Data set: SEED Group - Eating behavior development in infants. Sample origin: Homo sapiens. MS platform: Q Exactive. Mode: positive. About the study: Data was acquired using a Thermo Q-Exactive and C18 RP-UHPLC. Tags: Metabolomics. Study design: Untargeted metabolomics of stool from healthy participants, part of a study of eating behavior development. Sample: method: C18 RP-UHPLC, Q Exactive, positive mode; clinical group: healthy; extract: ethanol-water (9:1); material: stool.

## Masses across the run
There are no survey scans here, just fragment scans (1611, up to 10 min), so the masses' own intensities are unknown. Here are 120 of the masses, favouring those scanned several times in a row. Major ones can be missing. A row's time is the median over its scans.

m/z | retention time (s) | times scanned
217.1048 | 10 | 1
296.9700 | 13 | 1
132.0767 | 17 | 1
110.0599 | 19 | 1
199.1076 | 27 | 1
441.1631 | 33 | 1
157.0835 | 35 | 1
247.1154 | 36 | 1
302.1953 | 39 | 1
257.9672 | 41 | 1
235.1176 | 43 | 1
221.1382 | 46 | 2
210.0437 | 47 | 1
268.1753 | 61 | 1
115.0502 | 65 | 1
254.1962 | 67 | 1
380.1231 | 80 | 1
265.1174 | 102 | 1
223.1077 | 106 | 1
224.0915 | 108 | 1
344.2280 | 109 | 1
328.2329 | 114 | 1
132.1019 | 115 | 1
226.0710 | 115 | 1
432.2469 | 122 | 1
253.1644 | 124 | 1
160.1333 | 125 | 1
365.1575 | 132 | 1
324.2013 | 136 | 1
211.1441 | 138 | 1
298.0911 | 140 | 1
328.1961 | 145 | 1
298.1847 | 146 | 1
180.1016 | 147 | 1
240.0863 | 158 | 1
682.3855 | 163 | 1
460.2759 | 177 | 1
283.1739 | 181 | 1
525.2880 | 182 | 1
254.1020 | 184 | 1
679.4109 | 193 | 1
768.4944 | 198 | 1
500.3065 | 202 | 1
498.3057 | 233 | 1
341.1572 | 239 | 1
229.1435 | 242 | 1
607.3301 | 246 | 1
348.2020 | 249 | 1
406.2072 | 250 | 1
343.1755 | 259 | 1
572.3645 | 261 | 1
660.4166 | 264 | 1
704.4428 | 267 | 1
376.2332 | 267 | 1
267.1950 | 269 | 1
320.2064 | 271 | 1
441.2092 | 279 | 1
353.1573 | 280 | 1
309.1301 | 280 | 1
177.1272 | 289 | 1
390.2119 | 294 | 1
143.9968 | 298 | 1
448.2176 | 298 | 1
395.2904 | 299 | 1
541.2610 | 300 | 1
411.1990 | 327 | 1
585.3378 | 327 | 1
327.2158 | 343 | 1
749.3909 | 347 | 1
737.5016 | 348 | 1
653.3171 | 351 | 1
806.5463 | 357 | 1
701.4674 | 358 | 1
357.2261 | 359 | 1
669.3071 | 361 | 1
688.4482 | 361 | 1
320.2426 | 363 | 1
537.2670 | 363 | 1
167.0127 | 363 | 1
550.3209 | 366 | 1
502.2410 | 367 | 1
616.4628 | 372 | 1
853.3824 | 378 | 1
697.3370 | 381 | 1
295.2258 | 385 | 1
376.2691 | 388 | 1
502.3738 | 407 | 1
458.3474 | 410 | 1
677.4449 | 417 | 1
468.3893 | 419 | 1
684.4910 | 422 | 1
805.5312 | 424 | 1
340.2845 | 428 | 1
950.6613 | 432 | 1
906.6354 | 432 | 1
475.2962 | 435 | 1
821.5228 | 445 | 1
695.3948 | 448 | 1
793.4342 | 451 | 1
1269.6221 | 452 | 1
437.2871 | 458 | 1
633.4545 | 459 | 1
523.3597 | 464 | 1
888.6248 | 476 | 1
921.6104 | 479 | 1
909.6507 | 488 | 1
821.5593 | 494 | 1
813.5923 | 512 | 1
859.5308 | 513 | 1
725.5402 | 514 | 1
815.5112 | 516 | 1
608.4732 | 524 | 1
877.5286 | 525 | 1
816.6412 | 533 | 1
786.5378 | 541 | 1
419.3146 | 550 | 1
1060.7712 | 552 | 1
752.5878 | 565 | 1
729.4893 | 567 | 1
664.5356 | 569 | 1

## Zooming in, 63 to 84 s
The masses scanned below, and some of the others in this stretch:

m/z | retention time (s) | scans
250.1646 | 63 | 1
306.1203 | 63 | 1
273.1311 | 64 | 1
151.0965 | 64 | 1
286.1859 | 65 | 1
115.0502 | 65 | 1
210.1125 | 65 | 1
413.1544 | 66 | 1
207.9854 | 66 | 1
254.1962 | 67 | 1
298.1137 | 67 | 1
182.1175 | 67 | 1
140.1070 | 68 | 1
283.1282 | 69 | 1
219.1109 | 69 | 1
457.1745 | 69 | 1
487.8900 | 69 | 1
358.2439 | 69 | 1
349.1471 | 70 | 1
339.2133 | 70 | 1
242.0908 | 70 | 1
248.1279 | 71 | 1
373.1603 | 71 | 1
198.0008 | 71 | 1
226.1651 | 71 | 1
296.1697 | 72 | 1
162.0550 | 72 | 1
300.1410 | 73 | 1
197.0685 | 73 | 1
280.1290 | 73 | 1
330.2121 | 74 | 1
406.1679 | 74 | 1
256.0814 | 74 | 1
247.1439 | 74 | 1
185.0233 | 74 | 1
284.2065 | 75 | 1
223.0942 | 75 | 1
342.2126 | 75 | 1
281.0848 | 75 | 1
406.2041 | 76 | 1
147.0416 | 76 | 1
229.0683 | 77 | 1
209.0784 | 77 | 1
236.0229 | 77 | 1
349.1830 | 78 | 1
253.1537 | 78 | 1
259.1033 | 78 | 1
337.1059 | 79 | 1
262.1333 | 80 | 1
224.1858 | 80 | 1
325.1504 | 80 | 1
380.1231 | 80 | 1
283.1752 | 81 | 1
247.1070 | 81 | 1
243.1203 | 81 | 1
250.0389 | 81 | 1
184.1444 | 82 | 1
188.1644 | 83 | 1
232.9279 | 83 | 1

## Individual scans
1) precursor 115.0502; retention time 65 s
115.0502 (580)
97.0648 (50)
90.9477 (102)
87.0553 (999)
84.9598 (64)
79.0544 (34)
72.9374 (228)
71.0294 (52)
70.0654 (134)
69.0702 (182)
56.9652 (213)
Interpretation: Likely formula C4H6N2O2 ([M+H]+, ion C4H7N2O2+). Estimated probability 0.95.
Assigned peaks:
- 115.0502 precursor
- 87.0553 C3H7N2O+ (CO lost)
Possible structures for C4H6N2O2 [M+H]+ (probability):
- 2,5-Diketopiperazine, OC1=NCC(O)=NC1 (0.18)
- 5-hydroxy-3-methyl-1H-imidazol-2-one, Cn1cc(O)[nH]c1=O (0.06)
- something else (0.76)

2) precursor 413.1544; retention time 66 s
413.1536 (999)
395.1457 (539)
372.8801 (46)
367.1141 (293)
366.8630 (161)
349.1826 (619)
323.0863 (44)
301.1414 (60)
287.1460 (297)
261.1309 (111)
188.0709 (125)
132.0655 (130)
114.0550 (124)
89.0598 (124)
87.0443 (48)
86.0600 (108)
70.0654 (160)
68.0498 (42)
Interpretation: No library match. No confident formula. Neutral losses: C2H6O to 367.1141. Small ions: 132.0655 C5H10NO3+, 114.0550 C5H8NO2+, 89.0598 C4H9O2+, 87.0443 C4H7O2+, 86.0600 C4H8NO+, 70.0654 C4H8N+, 68.0498 C4H6N+.

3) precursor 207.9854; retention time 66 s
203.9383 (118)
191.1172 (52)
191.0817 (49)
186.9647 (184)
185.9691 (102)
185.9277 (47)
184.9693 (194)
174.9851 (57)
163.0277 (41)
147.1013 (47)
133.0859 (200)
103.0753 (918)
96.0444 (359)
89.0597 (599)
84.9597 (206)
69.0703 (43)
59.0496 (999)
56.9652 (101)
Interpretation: Likely inorganic or metal-containing ion. A better scan would help confirm this. Estimated probability 0.78.

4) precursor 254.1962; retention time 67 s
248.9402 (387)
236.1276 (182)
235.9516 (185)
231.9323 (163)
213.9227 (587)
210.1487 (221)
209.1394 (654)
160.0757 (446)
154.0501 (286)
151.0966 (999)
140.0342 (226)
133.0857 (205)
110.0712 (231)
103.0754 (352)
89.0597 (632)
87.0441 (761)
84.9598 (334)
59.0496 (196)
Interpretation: Best ion formula, uncertain: C11H28NO5+. A better scan would help confirm this.

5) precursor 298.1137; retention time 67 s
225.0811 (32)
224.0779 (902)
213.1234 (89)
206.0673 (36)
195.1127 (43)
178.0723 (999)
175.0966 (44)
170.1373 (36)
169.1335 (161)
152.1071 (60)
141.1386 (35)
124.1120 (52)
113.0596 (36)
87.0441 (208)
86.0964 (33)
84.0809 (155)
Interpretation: Best ion formula, uncertain: C11H16N5O5+. Estimated probability 0.82.
Assigned peaks:
- 224.0779 C8H10N5O3+ (C3H6O2 lost)
- 195.1127 C10H15N2O2+ (CHN3O3 lost)
- 178.0723 C7H8N5O+ (C4H8O4 lost)
- 175.0966 C8H15O4+ (C3HN5O lost)
- 152.1071 C9H14NO+ (C2H2N4O4 lost)
- 124.1120 C8H14N+ (C3H2N4O5 lost)
- 87.0441 C4H7O2+
- 84.0809 C5H10N+

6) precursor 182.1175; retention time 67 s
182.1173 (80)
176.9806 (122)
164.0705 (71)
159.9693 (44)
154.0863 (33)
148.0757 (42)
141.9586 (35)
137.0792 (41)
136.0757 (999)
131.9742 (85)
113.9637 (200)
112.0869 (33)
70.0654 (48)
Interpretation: Likely formula C10H15NO2 ([M+H]+, ion C10H16NO2+). Estimated probability 0.98.
Assigned peaks:
- 182.1173 precursor
- 148.0757 C9H10NO+
- 136.0757 C8H10NO+ (C2H6O lost)
- 70.0654 C4H8N+ (C6H8O2 lost)

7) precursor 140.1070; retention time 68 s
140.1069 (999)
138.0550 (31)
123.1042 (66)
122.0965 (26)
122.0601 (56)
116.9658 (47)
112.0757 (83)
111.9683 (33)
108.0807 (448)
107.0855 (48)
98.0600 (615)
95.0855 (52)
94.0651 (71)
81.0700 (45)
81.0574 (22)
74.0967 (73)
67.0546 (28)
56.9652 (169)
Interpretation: Composition C8H14NO+; not identified further. Estimated probability 0.98.
Assigned peaks:
- 140.1069 precursor
- 122.0965 C8H12N+ (H2O lost)
- 112.0757 C6H10NO+ (C2H4 lost)
- 108.0807 C7H10N+ (CH4O lost)
- 98.0600 C5H8NO+ (C3H6 lost)
- 95.0855 C7H11+ (CH3NO lost)
- 94.0651 C6H8N+ (C2H6O lost)
- 81.0700 C6H9+ (C2H5NO lost)
- 74.0967 C4H12N+ (C4H2O lost)
- 67.0546 C5H7+ (C3H7NO lost)

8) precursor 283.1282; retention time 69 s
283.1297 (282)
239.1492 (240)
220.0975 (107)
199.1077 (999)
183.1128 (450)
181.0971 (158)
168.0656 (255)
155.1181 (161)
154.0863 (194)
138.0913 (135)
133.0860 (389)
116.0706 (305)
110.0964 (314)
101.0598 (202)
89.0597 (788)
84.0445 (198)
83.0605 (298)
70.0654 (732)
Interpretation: Likely formula C13H18N2O5 ([M+H]+, ion C13H19N2O5+). Estimated probability 0.81.
Assigned peaks:
- 283.1297 precursor
- 220.0975 C12H14NO3+ (CH5NO2 lost)
- 199.1077 C9H15N2O3+ (C4H4O2 lost)
- 183.1128 C9H15N2O2+ (C4H4O3 lost)
- 181.0971 C9H13N2O2+ (C4H6O3 lost)
- 168.0656 C8H10NO3+ (C5H9NO2 lost)
- 155.1181 C8H15N2O+ (C5H4O4 lost)
- 154.0863 C8H12NO2+ (C5H7NO3 lost)
- 138.0913 C8H12NO+ (C5H7NO4 lost)
- 116.0706 C5H10NO2+ (C8H9NO3 lost)
- 110.0964 C7H12N+ (C6H7NO5 lost)
- 101.0598 C5H9O2+ (C8H10N2O3 lost)
- 89.0597 C4H9O2+ (C9H10N2O3 lost)
- 84.0445 C4H6NO+ (C9H13NO4 lost)
- 83.0605 C4H7N2+
- 70.0654 C4H8N+

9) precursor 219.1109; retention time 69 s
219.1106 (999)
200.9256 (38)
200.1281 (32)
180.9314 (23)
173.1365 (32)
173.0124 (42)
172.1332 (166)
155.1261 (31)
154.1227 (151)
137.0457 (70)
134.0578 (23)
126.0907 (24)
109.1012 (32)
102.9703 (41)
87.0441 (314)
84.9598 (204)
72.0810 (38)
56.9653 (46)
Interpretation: Best ion formula, uncertain: C10H16N2NaO2+. Another ion of the same compound would help confirm this.

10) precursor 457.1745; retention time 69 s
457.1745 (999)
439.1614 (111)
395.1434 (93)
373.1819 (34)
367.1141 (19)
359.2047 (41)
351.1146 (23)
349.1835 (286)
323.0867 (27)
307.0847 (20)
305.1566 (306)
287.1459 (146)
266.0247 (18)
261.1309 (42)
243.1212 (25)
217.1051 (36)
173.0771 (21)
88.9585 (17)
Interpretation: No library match. Formula candidates: C16H36NaO9P2+, score 0.57. Top candidate: [M+Na]+ of C16H36O9P2. Assuming C16H36NaO9P2+: assigned ions: 439.1614 C16H34NaO8P2+, 307.0847 C10H22NaO5P2+, 287.1459 C12H24NaO6+, 261.1309 C10H22NaO6+, 243.1212 C10H20NaO5+, 217.1051 C8H18NaO5+.

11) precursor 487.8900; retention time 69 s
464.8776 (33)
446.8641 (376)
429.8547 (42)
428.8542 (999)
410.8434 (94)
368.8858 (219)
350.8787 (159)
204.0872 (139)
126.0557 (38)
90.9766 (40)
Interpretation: Likely inorganic or metal-containing ion. Estimated probability 0.80.

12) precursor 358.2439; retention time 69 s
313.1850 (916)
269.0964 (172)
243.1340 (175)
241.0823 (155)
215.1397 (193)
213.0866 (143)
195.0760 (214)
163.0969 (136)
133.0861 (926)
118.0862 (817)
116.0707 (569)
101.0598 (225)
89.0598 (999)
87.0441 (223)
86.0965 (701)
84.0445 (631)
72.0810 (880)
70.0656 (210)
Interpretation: Best ion formula, uncertain: C15H36NO8+. A better scan would help confirm this. Estimated probability 0.75.
Assigned peaks:
- 313.1850 C13H29O8+ (C2H7N lost)
- 163.0969 C7H15O4+
- 101.0598 C5H9O2+
- 89.0598 C4H9O2+
- 87.0441 C4H7O2+

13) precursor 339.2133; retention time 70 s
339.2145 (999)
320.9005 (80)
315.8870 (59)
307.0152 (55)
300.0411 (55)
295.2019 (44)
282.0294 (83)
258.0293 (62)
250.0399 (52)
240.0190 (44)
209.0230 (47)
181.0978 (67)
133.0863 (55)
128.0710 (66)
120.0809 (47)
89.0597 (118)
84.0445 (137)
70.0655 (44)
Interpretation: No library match. No confident formula. Small ions: 128.0710 C6H10NO2+, 120.0809 C8H10N+, 89.0597 C4H9O2+, 84.0445 C4H6NO+, 70.0655 C4H8N+.

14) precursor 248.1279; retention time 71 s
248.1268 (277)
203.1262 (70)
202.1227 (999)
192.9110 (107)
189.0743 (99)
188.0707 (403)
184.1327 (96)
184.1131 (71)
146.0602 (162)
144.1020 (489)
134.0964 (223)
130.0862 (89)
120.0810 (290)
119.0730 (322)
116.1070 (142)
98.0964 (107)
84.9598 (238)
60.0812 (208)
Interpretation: Likely formula C14H17NO3 ([M+H]+, ion C14H18NO3+). Estimated probability 0.92.
Assigned peaks:
- 248.1268 precursor
- 202.1227 C13H16NO+ (CH2O2 lost)
- 188.0707 C11H10NO2+ (C3H8O lost)
- 146.0602 C9H8NO+ (C5H10O2 lost)
- 144.1020 C7H14NO2+ (C7H4O lost)
- 134.0964 C9H12N+ (C5H6O3 lost)
- 130.0862 C6H12NO2+ (C8H6O lost)
- 120.0810 C8H10N+ (C6H8O3 lost)
- 119.0730 C8H9N+•
- 116.1070 C6H14NO+ (C8H4O2 lost)
- 98.0964 C6H12N+ (C8H6O3 lost)
- 60.0812 C3H10N+ (C11H8O3 lost)

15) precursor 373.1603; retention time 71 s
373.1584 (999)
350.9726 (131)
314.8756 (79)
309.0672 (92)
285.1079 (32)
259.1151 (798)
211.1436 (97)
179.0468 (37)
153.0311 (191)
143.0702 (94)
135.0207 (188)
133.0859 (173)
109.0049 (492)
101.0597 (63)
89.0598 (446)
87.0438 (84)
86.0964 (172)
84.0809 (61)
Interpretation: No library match. No confident formula. Small ions: 143.0702 C7H11O3+, 101.0597 C5H9O2+, 89.0598 C4H9O2+, 87.0438 C4H7O2+, 86.0964 C5H12N+, 84.0809 C5H10N+.

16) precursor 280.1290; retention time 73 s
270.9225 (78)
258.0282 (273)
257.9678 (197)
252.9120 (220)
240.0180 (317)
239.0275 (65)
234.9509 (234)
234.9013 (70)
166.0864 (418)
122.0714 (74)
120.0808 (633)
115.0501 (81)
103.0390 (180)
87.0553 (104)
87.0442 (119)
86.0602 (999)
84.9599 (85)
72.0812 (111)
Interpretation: Best ion formula, uncertain: C13H18N3O4+. Estimated probability 0.59.
Assigned peaks:
- 166.0864 C9H12NO2+ (C4H6N2O2 lost)
- 122.0714 C6H8N3+ (C7H10O4 lost)
- 120.0808 C8H10N+ (C5H8N2O4 lost)
- 115.0501 C4H7N2O2+ (C9H11NO2 lost)
- 103.0390 C4H7O3+ (C9H11N3O lost)
- 87.0553 C3H7N2O+ (C10H11NO3 lost)
- 87.0442 C4H7O2+ (C9H11N3O2 lost)
- 86.0602 C4H8NO+ (C9H10N2O3 lost)
- 72.0812 C4H10N+

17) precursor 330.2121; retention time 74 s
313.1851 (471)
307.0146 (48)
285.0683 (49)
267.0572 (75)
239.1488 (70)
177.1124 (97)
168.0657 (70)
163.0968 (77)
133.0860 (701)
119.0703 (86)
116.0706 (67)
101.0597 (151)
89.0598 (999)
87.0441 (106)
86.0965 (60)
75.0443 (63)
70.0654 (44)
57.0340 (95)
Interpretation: Likely formula C13H28O8 ([M+NH4]+, ion C13H32NO8+). Estimated probability 0.95. Class: Glycerolipids.
Assigned peaks:
- 313.1851 C13H29O8+ (NH3 lost)
- 239.1488 C10H23O6+ (C3H9NO2 lost)
- 177.1124 C8H17O4+
- 168.0657 C8H10NO3+
- 163.0968 C7H15O4+
- 119.0703 C5H11O3+
- 101.0597 C5H9O2+
- 89.0598 C4H9O2+
- 87.0441 C4H7O2+
- 75.0443 C3H7O2+
- 57.0340 C3H5O+
Possible structures for C13H28O8 [M+NH4]+ (probability):
- OCCOCCOCCOCC(O)COCCOCCO (in silico) (0.07)
- OCCOCCOCCOCCOCC(O)COCCO (in silico) (0.04)
- pentaerythritol ethoxylate (3/4 EO/OH), OCCOCC(COCCO)(COCCO)COCCO (0.03)
- something else (0.86)

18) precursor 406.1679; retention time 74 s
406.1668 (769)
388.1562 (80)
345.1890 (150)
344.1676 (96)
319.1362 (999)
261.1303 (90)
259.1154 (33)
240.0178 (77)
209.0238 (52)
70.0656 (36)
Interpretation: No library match. Formula candidates: C21H28NO5S+, score 0.43.

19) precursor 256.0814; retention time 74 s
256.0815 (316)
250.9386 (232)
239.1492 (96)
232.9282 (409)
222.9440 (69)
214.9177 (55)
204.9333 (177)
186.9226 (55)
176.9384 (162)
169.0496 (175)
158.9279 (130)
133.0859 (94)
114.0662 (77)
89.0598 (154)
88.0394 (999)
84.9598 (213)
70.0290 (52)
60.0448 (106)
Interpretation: Likely formula C11H13NO6 ([M+H]+, ion C11H14NO6+). Estimated probability 0.71.
Assigned peaks:
- 256.0815 precursor
- 169.0496 C8H9O4+ (C3H5NO2 lost)
- 89.0598 C4H9O2+ (C7H5NO4 lost)
- 88.0394 C3H6NO2+ (C8H8O4 lost)
- 70.0290 C3H4NO+ (C8H10O5 lost)
- 60.0448 C2H6NO+ (C9H8O5 lost)

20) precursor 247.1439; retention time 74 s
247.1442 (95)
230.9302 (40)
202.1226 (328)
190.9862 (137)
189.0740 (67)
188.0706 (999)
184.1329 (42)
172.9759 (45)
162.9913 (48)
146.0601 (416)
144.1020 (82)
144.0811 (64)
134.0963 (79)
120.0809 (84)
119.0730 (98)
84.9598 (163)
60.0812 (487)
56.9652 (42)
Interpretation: Formula C14H18N2O2, ion [M+H]+. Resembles Hypaphorine (C(Cc1c[nH]c2ccccc12)(C(=O)[O-])[N+](C)(C)C) but not peak for peak; possibly an isomer.
Assigned peaks:
- 247.1442 precursor
- 188.0706 C11H10NO2+ (C3H9N lost)
- 146.0601 C9H8NO+ (C5H11NO lost)
- 144.0811 C10H10N+ (C4H9NO2 lost)
- 60.0812 C3H10N+ (C11H9NO2 lost)

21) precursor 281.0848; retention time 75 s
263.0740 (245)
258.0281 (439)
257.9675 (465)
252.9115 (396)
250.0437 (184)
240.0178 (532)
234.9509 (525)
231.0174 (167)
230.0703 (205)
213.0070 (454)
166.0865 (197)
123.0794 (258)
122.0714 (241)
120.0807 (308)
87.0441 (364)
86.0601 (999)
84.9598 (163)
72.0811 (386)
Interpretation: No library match. No confident formula. Neutral losses: H2O to 263.0740, CH5N to 250.0437. Small ions: 122.0714 C6H8N3+, 87.0441 C4H7O2+, 86.0601 C4H8NO+, 72.0811 C4H10N+.

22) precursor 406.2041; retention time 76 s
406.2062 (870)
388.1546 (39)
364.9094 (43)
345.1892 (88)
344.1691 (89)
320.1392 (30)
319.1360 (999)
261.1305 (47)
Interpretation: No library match. Formula candidates: C22H32NO4S+, score 0.42; C16H33NNaO9+, score 0.28.

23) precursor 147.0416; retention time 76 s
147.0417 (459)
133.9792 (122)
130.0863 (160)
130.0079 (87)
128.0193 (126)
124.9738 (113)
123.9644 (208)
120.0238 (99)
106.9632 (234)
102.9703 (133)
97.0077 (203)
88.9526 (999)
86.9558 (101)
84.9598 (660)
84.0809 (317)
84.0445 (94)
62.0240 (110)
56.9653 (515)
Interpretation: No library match. No confident formula. Small ions: 84.0445 C4H6NO+.

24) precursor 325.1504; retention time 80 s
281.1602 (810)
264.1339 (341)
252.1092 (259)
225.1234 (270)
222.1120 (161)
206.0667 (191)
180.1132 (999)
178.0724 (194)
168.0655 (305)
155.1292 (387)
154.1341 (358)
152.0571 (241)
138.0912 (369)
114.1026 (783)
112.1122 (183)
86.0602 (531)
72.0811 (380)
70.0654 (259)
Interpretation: Best ion formula, uncertain: C14H21N4O5+. Estimated probability 0.60.
Assigned peaks:
- 281.1602 C13H21N4O3+ (CO2 lost)
- 264.1339 C13H18N3O3+ (CH3NO2 lost)
- 252.1092 C12H16N2O4+•
- 225.1234 C11H17N2O3+ (C3H4N2O2 lost)
- 222.1120 C12H16NO3+ (C2H5N3O2 lost)
- 180.1132 C9H14N3O+ (C5H7NO4 lost)
- 168.0655 C8H10NO3+ (C6H11N3O2 lost)
- 155.1292 C7H15N4+ (C7H6O5 lost)
- 154.1341 C8H16N3+ (C6H5NO5 lost)
- 152.0571 C7H8N2O2+•
- 138.0912 C8H12NO+ (C6H9N3O4 lost)
- 114.1026 C5H12N3+
- 112.1122 C7H14N+
- 86.0602 C4H8NO+
- 72.0811 C4H10N+
- 70.0654 C4H8N+

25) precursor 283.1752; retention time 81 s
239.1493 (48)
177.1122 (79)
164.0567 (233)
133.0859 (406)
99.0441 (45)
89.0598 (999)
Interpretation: Tentative: Hexaethylene glycol (C12H26O7, [M+H]+), OCCOCCOCCOCCOCCOCCO, or a close isomer.
Assigned peaks:
- 239.1493 C10H23O6+ (C2H4O lost)
- 177.1122 C8H17O4+ (C4H10O3 lost)
- 89.0598 C4H9O2+ (C8H18O5 lost)

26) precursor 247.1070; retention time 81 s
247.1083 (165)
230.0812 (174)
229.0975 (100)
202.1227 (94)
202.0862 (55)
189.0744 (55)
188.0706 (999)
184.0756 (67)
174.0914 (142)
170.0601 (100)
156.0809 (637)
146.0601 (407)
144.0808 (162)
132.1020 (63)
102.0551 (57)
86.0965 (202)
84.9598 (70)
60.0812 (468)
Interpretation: Likely formula C13H14N2O3 ([M+H]+, ion C13H15N2O3+). Estimated probability 0.80.
Assigned peaks:
- 247.1083 precursor
- 230.0812 C13H12NO3+ (NH3 lost)
- 229.0975 C13H13N2O2+ (H2O lost)
- 202.0862 C12H12NO2+ (CH3NO lost)
- 188.0706 C11H10NO2+ (C2H5NO lost)
- 184.0756 C12H10NO+ (CH5NO2 lost)
- 174.0914 C11H12NO+ (C2H3NO2 lost)
- 170.0601 C11H8NO+ (C2H7NO2 lost)
- 156.0809 C11H10N+ (C2H5NO3 lost)
- 146.0601 C9H8NO+ (C4H7NO2 lost)
- 144.0808 C10H10N+ (C3H5NO3 lost)
- 102.0551 C4H8NO2+ (C9H7NO lost)
- 60.0812 C3H10N+ (C10H5NO3 lost)

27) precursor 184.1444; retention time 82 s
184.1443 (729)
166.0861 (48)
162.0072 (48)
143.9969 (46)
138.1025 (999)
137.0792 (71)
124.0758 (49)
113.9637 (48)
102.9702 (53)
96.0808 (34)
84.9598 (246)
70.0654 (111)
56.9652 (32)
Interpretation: Best ion formula, uncertain: C9H18N3O+. Estimated probability 0.63.
Assigned peaks:
- 184.1443 precursor
- 138.1025 C7H12N3+ (C2H6O lost)
- 124.0758 C7H10NO+ (C2H8N2 lost)
- 70.0654 C4H8N+ (C5H10N2O lost)

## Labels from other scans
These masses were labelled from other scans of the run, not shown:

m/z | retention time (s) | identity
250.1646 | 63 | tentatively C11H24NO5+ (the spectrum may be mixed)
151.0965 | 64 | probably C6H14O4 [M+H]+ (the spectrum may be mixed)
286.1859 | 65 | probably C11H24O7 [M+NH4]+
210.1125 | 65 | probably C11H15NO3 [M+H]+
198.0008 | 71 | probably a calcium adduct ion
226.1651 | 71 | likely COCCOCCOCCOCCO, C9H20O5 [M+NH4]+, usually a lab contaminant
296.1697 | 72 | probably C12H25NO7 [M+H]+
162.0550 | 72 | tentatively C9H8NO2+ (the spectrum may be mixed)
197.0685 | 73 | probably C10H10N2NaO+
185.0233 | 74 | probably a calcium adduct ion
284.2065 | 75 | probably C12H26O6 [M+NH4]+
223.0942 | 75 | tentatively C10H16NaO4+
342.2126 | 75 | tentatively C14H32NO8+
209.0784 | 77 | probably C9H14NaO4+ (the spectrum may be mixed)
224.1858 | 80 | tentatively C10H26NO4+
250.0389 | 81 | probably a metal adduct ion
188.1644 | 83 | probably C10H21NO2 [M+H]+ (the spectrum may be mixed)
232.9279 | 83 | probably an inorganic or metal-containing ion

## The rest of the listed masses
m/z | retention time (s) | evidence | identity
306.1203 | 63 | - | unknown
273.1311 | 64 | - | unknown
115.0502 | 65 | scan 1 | probably C4H6N2O2 [M+H]+
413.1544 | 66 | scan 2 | unknown
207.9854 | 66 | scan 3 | probably an inorganic or metal-containing ion
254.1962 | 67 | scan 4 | tentatively C11H28NO5+
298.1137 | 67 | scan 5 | tentatively C11H16N5O5+
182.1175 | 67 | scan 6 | probably C10H15NO2 [M+H]+
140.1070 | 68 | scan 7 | C8H14NO+
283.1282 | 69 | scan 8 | probably C13H18N2O5 [M+H]+
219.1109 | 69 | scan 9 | tentatively C10H16N2NaO2+
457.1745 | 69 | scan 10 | unknown
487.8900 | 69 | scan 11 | probably an inorganic or metal-containing ion
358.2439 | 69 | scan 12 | tentatively C15H36NO8+
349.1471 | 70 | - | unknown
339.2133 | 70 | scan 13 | unknown
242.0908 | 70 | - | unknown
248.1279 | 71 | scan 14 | probably C14H17NO3 [M+H]+
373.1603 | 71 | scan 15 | unknown
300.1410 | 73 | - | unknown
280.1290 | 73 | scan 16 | tentatively C13H18N3O4+
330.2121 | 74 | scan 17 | probably C13H28O8 [M+NH4]+
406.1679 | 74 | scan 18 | unknown
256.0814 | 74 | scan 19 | probably C11H13NO6 [M+H]+
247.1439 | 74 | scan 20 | tentatively Hypaphorine or an isomer, C14H18N2O2 [M+H]+
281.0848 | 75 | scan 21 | unknown
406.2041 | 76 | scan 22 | unknown
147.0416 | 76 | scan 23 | unknown
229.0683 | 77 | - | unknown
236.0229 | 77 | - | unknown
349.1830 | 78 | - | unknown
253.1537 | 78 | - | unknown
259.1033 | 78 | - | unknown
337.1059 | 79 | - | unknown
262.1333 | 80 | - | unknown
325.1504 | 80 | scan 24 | tentatively C14H21N4O5+
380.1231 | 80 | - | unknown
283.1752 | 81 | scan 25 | tentatively Hexaethylene glycol or an isomer, C12H26O7 [M+H]+, usually a lab contaminant
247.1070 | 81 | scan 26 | probably C13H14N2O3 [M+H]+
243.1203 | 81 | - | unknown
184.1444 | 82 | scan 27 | tentatively C9H18N3O+